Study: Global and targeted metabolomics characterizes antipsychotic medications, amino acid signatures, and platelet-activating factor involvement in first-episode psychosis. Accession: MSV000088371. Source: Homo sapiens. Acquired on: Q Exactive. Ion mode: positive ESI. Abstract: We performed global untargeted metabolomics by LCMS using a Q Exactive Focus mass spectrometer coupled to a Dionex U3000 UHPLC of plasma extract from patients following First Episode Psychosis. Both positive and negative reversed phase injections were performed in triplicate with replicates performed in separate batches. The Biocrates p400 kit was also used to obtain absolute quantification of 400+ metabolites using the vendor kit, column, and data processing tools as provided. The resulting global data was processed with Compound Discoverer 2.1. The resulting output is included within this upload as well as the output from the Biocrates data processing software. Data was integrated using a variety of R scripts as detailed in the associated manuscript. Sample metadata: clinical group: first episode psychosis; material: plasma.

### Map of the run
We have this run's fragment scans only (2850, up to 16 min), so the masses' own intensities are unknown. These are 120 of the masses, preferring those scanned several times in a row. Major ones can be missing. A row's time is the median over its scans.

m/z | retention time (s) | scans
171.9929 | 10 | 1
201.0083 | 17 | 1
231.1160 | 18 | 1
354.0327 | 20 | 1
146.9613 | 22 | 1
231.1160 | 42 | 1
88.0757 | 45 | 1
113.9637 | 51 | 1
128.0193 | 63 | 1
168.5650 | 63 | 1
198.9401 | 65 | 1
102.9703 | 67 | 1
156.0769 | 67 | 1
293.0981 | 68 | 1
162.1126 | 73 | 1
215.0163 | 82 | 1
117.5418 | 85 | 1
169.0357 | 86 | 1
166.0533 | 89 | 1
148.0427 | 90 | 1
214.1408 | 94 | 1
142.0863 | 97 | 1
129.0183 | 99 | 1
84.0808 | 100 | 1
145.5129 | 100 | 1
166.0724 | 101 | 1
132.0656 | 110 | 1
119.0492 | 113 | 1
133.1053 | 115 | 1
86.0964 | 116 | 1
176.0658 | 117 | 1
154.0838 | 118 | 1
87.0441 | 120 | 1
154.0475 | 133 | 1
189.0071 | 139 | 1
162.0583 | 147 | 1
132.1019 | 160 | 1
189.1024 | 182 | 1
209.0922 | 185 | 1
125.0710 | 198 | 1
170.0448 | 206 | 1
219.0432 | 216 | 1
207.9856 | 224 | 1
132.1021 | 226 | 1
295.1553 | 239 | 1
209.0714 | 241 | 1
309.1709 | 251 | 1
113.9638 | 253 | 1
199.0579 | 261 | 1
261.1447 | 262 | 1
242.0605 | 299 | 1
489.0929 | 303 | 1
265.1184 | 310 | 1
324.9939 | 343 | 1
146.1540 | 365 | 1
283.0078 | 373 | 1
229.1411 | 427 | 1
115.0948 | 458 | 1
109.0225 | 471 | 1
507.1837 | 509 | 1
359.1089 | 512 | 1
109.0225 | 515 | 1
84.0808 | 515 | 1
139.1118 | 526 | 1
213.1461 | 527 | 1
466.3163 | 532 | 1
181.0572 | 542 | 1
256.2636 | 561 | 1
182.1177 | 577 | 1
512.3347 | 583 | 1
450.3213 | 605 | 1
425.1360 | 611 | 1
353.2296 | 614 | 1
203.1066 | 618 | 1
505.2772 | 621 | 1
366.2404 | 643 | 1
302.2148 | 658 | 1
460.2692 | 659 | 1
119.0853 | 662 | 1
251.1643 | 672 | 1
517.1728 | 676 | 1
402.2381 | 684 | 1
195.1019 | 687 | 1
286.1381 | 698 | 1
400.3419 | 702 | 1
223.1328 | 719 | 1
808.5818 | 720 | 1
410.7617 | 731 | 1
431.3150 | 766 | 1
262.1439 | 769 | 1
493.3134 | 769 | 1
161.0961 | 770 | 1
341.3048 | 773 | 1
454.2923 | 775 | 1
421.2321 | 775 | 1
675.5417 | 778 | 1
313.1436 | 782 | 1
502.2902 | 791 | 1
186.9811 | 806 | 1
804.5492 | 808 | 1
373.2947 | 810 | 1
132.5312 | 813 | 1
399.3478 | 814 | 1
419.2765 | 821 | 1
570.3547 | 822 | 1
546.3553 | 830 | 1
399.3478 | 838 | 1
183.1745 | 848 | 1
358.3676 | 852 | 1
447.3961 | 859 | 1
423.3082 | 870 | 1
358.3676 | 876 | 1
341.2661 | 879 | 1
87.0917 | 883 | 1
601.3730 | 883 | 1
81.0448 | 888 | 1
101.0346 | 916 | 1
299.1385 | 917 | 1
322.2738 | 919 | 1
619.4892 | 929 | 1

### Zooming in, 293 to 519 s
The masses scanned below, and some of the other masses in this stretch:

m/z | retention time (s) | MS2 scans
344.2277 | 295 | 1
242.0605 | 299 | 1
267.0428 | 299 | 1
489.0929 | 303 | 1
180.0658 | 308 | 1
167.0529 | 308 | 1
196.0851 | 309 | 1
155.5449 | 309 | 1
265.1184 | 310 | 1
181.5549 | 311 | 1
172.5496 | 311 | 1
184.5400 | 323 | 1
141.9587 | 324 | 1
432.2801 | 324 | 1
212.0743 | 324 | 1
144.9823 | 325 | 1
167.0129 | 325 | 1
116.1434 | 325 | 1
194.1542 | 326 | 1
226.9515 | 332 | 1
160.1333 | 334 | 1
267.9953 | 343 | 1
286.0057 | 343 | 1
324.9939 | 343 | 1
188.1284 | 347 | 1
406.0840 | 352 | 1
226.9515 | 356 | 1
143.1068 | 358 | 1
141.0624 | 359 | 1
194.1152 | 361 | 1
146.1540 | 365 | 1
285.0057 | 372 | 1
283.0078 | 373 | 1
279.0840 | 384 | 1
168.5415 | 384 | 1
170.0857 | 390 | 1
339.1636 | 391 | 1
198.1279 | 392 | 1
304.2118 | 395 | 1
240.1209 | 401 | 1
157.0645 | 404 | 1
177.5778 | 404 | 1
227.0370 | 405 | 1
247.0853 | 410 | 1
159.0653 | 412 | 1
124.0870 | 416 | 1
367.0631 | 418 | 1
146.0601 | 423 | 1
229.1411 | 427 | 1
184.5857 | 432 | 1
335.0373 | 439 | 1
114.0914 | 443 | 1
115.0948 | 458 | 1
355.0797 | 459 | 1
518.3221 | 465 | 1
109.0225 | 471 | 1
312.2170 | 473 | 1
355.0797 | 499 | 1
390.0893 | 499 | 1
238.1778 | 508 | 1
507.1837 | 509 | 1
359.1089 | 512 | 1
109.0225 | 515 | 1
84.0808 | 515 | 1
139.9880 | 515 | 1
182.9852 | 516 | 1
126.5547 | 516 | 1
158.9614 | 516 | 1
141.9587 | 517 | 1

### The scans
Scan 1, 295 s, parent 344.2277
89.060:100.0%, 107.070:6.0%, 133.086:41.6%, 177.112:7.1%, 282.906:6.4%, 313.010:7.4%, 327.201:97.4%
[M+NH4]+ of C14H30O8: heptaethylene glycol, OCCOCCOCCOCCOCCOCCOCCO. Class: Organooxygen compounds.
Ranked candidates for C14H30O8 [M+NH4]+: heptaethylene glycol, OCCOCCOCCOCCOCCOCCOCCO 94%; other 6%
Peak assignments: m/z 89.060 C4H9O2+; m/z 107.070 C4H11O3+; m/z 133.086 C6H13O3+; m/z 177.112 C8H17O4+; m/z 327.201 C14H31O8+ (loss of NH3)

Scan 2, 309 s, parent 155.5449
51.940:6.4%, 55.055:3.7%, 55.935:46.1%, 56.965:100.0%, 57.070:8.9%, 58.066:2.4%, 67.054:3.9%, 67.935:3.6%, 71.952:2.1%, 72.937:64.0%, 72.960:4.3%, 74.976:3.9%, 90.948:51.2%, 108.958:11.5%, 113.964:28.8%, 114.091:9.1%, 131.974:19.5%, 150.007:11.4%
Reads as inorganic or metal-containing ion.

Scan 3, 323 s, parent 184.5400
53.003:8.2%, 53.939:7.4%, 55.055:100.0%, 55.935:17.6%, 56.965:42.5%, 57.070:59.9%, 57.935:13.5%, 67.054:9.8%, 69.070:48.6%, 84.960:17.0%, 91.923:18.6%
No confident formula. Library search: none.

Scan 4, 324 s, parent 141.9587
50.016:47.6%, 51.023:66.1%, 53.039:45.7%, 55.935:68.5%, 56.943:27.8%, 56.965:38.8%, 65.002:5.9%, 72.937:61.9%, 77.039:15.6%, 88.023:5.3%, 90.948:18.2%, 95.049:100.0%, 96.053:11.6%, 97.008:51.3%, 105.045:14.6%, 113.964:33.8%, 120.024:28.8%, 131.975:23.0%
Reads as iron adduct ion (FeC3H4NO2+).

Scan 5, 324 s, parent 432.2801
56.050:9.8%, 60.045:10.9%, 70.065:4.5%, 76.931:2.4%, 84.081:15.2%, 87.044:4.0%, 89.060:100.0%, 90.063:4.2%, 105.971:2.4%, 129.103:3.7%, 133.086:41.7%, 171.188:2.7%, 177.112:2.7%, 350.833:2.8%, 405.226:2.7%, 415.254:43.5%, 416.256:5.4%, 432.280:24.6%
[M+NH4]+ of C18H38O10, probably Nonaethylene glycol, OCCOCCOCCOCCOCCOCCOCCOCCOCCO. Class: Organooxygen compounds.
Ranked candidates for C18H38O10 [M+NH4]+: Nonaethylene glycol, OCCOCCOCCOCCOCCOCCOCCOCCOCCO 84%; other 16%
Peak assignments: m/z 89.060 C4H9O2+; m/z 133.086 C6H13O3+; m/z 415.254 C18H39O10+ (loss of NH3); m/z 432.280 C18H42NO10+ precursor

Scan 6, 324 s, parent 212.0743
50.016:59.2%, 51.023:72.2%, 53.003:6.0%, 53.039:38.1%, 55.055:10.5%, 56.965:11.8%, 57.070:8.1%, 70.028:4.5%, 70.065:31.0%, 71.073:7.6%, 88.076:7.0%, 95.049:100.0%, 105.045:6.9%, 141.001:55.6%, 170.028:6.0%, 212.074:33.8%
Best ion formula, uncertain: C10H14NO2S+.
Ranked candidates for C10H13NO2S [M+H]+: 1-(benzenesulfonyl)pyrrolidine, O=S(=O)(c1ccccc1)N1CCCC1 44%; other 56%
Peak assignments: m/z 50.016 C4H2+•; m/z 51.023 C4H3+; m/z 53.003 C3HO+; m/z 53.039 C4H5+; m/z 55.055 C4H7+; m/z 57.070 C4H9+; m/z 70.028 C3H4NO+; m/z 70.065 C4H8N+; m/z 88.076 C4H10NO+; m/z 95.049 C6H7O+; m/z 141.001 C6H5O2S+ (loss of C4H9N); m/z 170.028 C7H8NO2S+ (loss of C3H6); m/z 212.074 C10H14NO2S+ precursor

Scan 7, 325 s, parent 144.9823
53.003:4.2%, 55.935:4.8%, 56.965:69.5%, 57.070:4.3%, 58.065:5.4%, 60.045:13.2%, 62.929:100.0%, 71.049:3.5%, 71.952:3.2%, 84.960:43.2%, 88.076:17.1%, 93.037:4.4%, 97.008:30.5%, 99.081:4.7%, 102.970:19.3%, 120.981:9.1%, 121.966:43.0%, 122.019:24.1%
Reads as inorganic or metal-containing ion. A better scan would help confirm this.

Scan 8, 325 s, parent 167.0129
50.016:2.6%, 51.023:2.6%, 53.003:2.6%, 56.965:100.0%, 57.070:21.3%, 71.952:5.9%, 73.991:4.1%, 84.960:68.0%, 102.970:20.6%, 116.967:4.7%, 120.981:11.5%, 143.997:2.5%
Reads as inorganic or metal-containing ion.

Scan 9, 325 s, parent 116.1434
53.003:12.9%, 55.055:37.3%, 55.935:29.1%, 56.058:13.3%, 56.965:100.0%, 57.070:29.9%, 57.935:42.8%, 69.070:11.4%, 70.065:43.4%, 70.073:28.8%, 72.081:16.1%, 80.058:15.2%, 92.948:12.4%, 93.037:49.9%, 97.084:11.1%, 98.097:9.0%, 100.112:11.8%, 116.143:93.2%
Neutral losses: C3H9N to 57.070. Low-mass fragments fit 100.112 C6H14N+, 72.081 C4H10N+, 57.070 C4H9+. No confident formula. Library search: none.

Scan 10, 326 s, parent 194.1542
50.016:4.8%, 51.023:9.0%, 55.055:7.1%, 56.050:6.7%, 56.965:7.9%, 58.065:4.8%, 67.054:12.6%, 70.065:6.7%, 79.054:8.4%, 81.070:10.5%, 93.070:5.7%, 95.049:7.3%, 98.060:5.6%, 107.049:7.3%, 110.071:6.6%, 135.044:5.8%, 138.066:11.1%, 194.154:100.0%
Composition C12H20NO+; not identified further. A better scan would help confirm this.
Ranked candidates for C12H19NO [M+H]+: 1-azatricyclo[7.3.1.05,13]tridecan-2-one, O=C1CCC2CCCC3CCCN1C32 17%; other 83%
Peak assignments: m/z 50.016 C4H2+•; m/z 51.023 C4H3+; m/z 55.055 C4H7+; m/z 56.050 C3H6N+; m/z 58.065 C3H8N+; m/z 67.054 C5H7+; m/z 70.065 C4H8N+; m/z 79.054 C6H7+; m/z 81.070 C6H9+; m/z 93.070 C7H9+; m/z 95.049 C6H7O+ (loss of C6H13N); m/z 98.060 C5H8NO+ (loss of C7H12); m/z 107.049 C7H7O+ (loss of C5H13N); m/z 194.154 C12H20NO+ precursor

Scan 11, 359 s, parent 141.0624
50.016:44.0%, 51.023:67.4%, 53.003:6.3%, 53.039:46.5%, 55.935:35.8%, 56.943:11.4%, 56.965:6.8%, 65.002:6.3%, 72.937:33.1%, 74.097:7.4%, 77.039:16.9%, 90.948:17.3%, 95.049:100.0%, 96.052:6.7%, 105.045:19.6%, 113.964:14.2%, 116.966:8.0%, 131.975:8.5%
No confident formula. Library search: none.

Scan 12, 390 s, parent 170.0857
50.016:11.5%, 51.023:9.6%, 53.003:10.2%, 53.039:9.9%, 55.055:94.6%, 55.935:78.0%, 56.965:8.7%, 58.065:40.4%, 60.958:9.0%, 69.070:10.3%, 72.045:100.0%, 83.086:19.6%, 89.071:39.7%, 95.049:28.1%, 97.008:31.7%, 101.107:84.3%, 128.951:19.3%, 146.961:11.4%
No confident formula. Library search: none.

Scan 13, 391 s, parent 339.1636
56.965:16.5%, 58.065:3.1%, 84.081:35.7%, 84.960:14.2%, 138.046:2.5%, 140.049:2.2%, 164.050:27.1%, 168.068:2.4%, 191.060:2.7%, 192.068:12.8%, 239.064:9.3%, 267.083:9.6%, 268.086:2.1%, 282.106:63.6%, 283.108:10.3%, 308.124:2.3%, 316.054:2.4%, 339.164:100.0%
C19H23N4S+; most likely C19H22N4S as [M+H]+. No structure assigned. Class: Benzodiazepines.
Ranked candidates for C19H22N4S [M+H]+: CSc1ccc2c(c1)N=C(N1CCN(C)CC1)c1ccccc1N2 9%; CSc1ccc2c(c1)C(N1CCN(C)CC1)=Nc1ccccc1N2 (in silico) 8%; other 83%
Peak assignments: m/z 58.065 C3H8N+; m/z 84.081 C5H10N+; m/z 191.060 C13H7N2+; m/z 192.068 C13H8N2+•; m/z 239.064 C14H11N2S+; m/z 267.083 C15H13N3S+•; m/z 282.106 C16H16N3S+ (loss of C3H7N); m/z 339.164 C19H23N4S+ precursor

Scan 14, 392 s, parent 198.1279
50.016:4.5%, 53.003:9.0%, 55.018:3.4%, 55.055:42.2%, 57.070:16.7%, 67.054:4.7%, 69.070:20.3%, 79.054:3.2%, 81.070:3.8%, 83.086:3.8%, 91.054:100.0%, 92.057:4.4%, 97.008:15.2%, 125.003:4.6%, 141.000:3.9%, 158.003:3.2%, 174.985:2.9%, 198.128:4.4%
Composition C14H16N+; not identified further.
Peak assignments: m/z 55.055 C4H7+; m/z 57.070 C4H9+; m/z 67.054 C5H7+; m/z 69.070 C5H9+; m/z 91.054 C7H7+; m/z 198.128 C14H16N+ precursor

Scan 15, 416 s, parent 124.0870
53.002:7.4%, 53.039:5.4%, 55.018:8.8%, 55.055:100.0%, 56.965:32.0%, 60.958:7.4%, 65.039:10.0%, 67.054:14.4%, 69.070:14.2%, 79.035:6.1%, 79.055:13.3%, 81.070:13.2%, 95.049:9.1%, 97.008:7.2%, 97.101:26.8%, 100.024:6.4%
Composition C6H10N3+; not identified further.
Peak assignments: m/z 53.039 C4H5+ (loss of C2H5N3); m/z 55.055 C4H7+ (loss of C2H3N3); m/z 65.039 C5H5+ (loss of CH5N3); m/z 67.054 C5H7+ (loss of CH3N3); m/z 69.070 C5H9+ (loss of CHN3)

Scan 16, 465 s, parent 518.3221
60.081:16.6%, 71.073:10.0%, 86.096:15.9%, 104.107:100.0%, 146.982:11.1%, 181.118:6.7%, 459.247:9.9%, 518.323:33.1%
Likely the lipid LPC 16:0 (C24H50NO7P, [M+Na]+).
Peak assignments: m/z 60.081 C3H10N+; m/z 86.096 C5H12N+; m/z 104.107 C5H14NO+; m/z 146.982 C2H5NaO4P+; m/z 459.247 C21H41NaO7P+ (loss of C3H9N); m/z 518.323 C24H50NNaO7P+ precursor

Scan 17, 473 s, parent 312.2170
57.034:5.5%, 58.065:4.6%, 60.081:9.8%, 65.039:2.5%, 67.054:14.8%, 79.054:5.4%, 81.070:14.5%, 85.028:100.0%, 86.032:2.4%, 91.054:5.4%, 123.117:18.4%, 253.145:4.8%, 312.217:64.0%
[M+H]+ of CAR 10:2, C17H29NO4 (rule-based lipid annotation).
Peak assignments: m/z 57.034 C3H5O+; m/z 58.065 C3H8N+; m/z 60.081 C3H10N+; m/z 67.054 C5H7+; m/z 79.054 C6H7+; m/z 81.070 C6H9+; m/z 85.028 C4H5O2+; m/z 91.054 C7H7+; m/z 123.117 C9H15+; m/z 253.145 C14H21O4+ (loss of C3H9N); m/z 312.217 C17H30NO4+ precursor

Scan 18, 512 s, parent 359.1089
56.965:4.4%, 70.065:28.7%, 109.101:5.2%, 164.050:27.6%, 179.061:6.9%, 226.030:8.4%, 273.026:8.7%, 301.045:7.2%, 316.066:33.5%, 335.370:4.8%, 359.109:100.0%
C18H20ClN4S+; most likely C18H19ClN4S as [M+H]+. No structure assigned. Class: Benzodiazepines.
Peak assignments: m/z 70.065 C4H8N+; m/z 109.101 C8H13+; m/z 226.030 C13H7ClN2+•; m/z 273.026 C14H10ClN2S+ (loss of C4H10N2); m/z 316.066 C16H15ClN3S+ (loss of C2H5N); m/z 359.109 C18H20ClN4S+ precursor

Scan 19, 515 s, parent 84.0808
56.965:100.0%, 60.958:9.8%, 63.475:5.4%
Composition C5H10N+; not identified further. A better scan would help confirm this. Much of the strong signal is not assigned to this ion.

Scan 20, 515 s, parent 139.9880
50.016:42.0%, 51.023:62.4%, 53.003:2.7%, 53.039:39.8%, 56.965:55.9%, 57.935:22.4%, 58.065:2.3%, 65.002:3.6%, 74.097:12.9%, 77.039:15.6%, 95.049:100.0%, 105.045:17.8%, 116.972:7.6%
No confident formula. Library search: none.

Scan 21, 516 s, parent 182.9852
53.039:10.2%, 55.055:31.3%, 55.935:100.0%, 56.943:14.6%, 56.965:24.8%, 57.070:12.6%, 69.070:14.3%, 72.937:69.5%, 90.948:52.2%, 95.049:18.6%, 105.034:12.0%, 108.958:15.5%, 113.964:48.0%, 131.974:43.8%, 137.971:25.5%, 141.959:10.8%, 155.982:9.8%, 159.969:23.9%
Reads as inorganic or metal-containing ion.

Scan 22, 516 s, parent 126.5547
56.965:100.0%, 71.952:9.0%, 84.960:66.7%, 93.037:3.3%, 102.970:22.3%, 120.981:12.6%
Reads as inorganic or metal-containing ion.

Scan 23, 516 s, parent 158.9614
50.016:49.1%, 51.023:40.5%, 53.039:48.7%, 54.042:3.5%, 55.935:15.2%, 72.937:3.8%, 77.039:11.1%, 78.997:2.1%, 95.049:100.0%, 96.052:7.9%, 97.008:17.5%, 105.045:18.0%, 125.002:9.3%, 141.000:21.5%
No confident formula. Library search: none.

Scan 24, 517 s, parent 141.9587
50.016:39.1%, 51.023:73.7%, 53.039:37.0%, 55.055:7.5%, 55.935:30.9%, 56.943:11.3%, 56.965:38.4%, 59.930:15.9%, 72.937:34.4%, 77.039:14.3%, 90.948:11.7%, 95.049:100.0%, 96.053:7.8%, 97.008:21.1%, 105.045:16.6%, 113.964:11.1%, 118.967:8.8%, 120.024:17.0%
Reads as iron adduct ion (FeC3H4NO2+).

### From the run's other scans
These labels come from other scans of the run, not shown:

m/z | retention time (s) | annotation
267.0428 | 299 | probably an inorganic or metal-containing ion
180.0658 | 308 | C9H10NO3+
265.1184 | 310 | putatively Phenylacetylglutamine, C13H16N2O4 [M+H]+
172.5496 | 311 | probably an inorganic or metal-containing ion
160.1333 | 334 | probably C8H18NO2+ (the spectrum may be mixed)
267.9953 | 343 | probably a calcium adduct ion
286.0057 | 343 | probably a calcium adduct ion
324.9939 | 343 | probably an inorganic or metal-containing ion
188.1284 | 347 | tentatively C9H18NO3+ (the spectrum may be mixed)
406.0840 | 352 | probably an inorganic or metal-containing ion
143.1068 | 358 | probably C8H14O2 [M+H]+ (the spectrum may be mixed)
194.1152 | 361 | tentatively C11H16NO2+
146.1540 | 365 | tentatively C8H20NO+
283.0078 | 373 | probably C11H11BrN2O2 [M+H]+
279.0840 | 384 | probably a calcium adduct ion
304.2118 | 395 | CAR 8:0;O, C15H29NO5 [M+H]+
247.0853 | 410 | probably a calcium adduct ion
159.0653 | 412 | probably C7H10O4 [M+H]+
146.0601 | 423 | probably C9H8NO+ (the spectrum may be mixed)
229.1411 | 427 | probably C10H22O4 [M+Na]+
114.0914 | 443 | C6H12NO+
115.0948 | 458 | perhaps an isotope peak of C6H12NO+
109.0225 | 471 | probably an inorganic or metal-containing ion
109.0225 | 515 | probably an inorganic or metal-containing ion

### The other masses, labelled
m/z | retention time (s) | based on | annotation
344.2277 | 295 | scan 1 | heptaethylene glycol, C14H30O8 [M+NH4]+, usually a lab contaminant
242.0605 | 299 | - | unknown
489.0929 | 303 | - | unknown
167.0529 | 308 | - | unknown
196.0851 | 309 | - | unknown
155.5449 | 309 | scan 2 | probably an inorganic or metal-containing ion
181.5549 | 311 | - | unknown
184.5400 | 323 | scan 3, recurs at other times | unknown (perhaps background, or a peak's tail)
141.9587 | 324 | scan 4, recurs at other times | probably an iron adduct ion (perhaps background, or a peak's tail)
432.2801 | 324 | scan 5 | likely Nonaethylene glycol, C18H38O10 [M+NH4]+, usually a lab contaminant
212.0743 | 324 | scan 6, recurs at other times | tentatively C10H14NO2S+ (perhaps background, or a peak's tail)
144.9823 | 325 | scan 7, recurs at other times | probably an inorganic or metal-containing ion (perhaps background, or a peak's tail)
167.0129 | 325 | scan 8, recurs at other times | probably an inorganic or metal-containing ion (perhaps background, or a peak's tail)
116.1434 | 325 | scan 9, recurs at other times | unknown (perhaps background, or a peak's tail)
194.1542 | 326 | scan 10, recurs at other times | probably C12H20NO+ (perhaps background, or a peak's tail)
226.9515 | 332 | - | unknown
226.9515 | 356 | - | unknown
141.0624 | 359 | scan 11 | unknown
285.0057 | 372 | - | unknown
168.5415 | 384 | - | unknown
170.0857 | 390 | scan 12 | unknown
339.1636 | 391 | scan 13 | probably C19H22N4S [M+H]+
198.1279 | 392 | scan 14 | C14H16N+
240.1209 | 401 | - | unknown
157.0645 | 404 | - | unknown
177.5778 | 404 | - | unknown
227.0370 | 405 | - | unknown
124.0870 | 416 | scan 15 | C6H10N3+
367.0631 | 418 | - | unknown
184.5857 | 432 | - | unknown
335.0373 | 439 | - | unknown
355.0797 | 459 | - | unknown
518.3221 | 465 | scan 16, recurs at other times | likely LPC 16:0, C24H50NO7P [M+Na]+ (perhaps background, or a peak's tail)
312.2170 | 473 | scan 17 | CAR 10:2, C17H29NO4 [M+H]+
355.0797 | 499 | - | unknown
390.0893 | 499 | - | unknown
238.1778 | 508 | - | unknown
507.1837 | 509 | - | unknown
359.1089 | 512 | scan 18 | probably C18H19ClN4S [M+H]+
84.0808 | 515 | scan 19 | probably C5H10N+ (the spectrum may be mixed)
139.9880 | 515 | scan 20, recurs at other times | unknown (perhaps background, or a peak's tail)
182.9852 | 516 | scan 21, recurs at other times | probably an inorganic or metal-containing ion (perhaps background, or a peak's tail)
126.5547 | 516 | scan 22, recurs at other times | probably an inorganic or metal-containing ion (perhaps background, or a peak's tail)
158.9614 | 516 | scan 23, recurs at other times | unknown (perhaps background, or a peak's tail)
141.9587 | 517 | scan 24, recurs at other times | probably an iron adduct ion (perhaps background, or a peak's tail)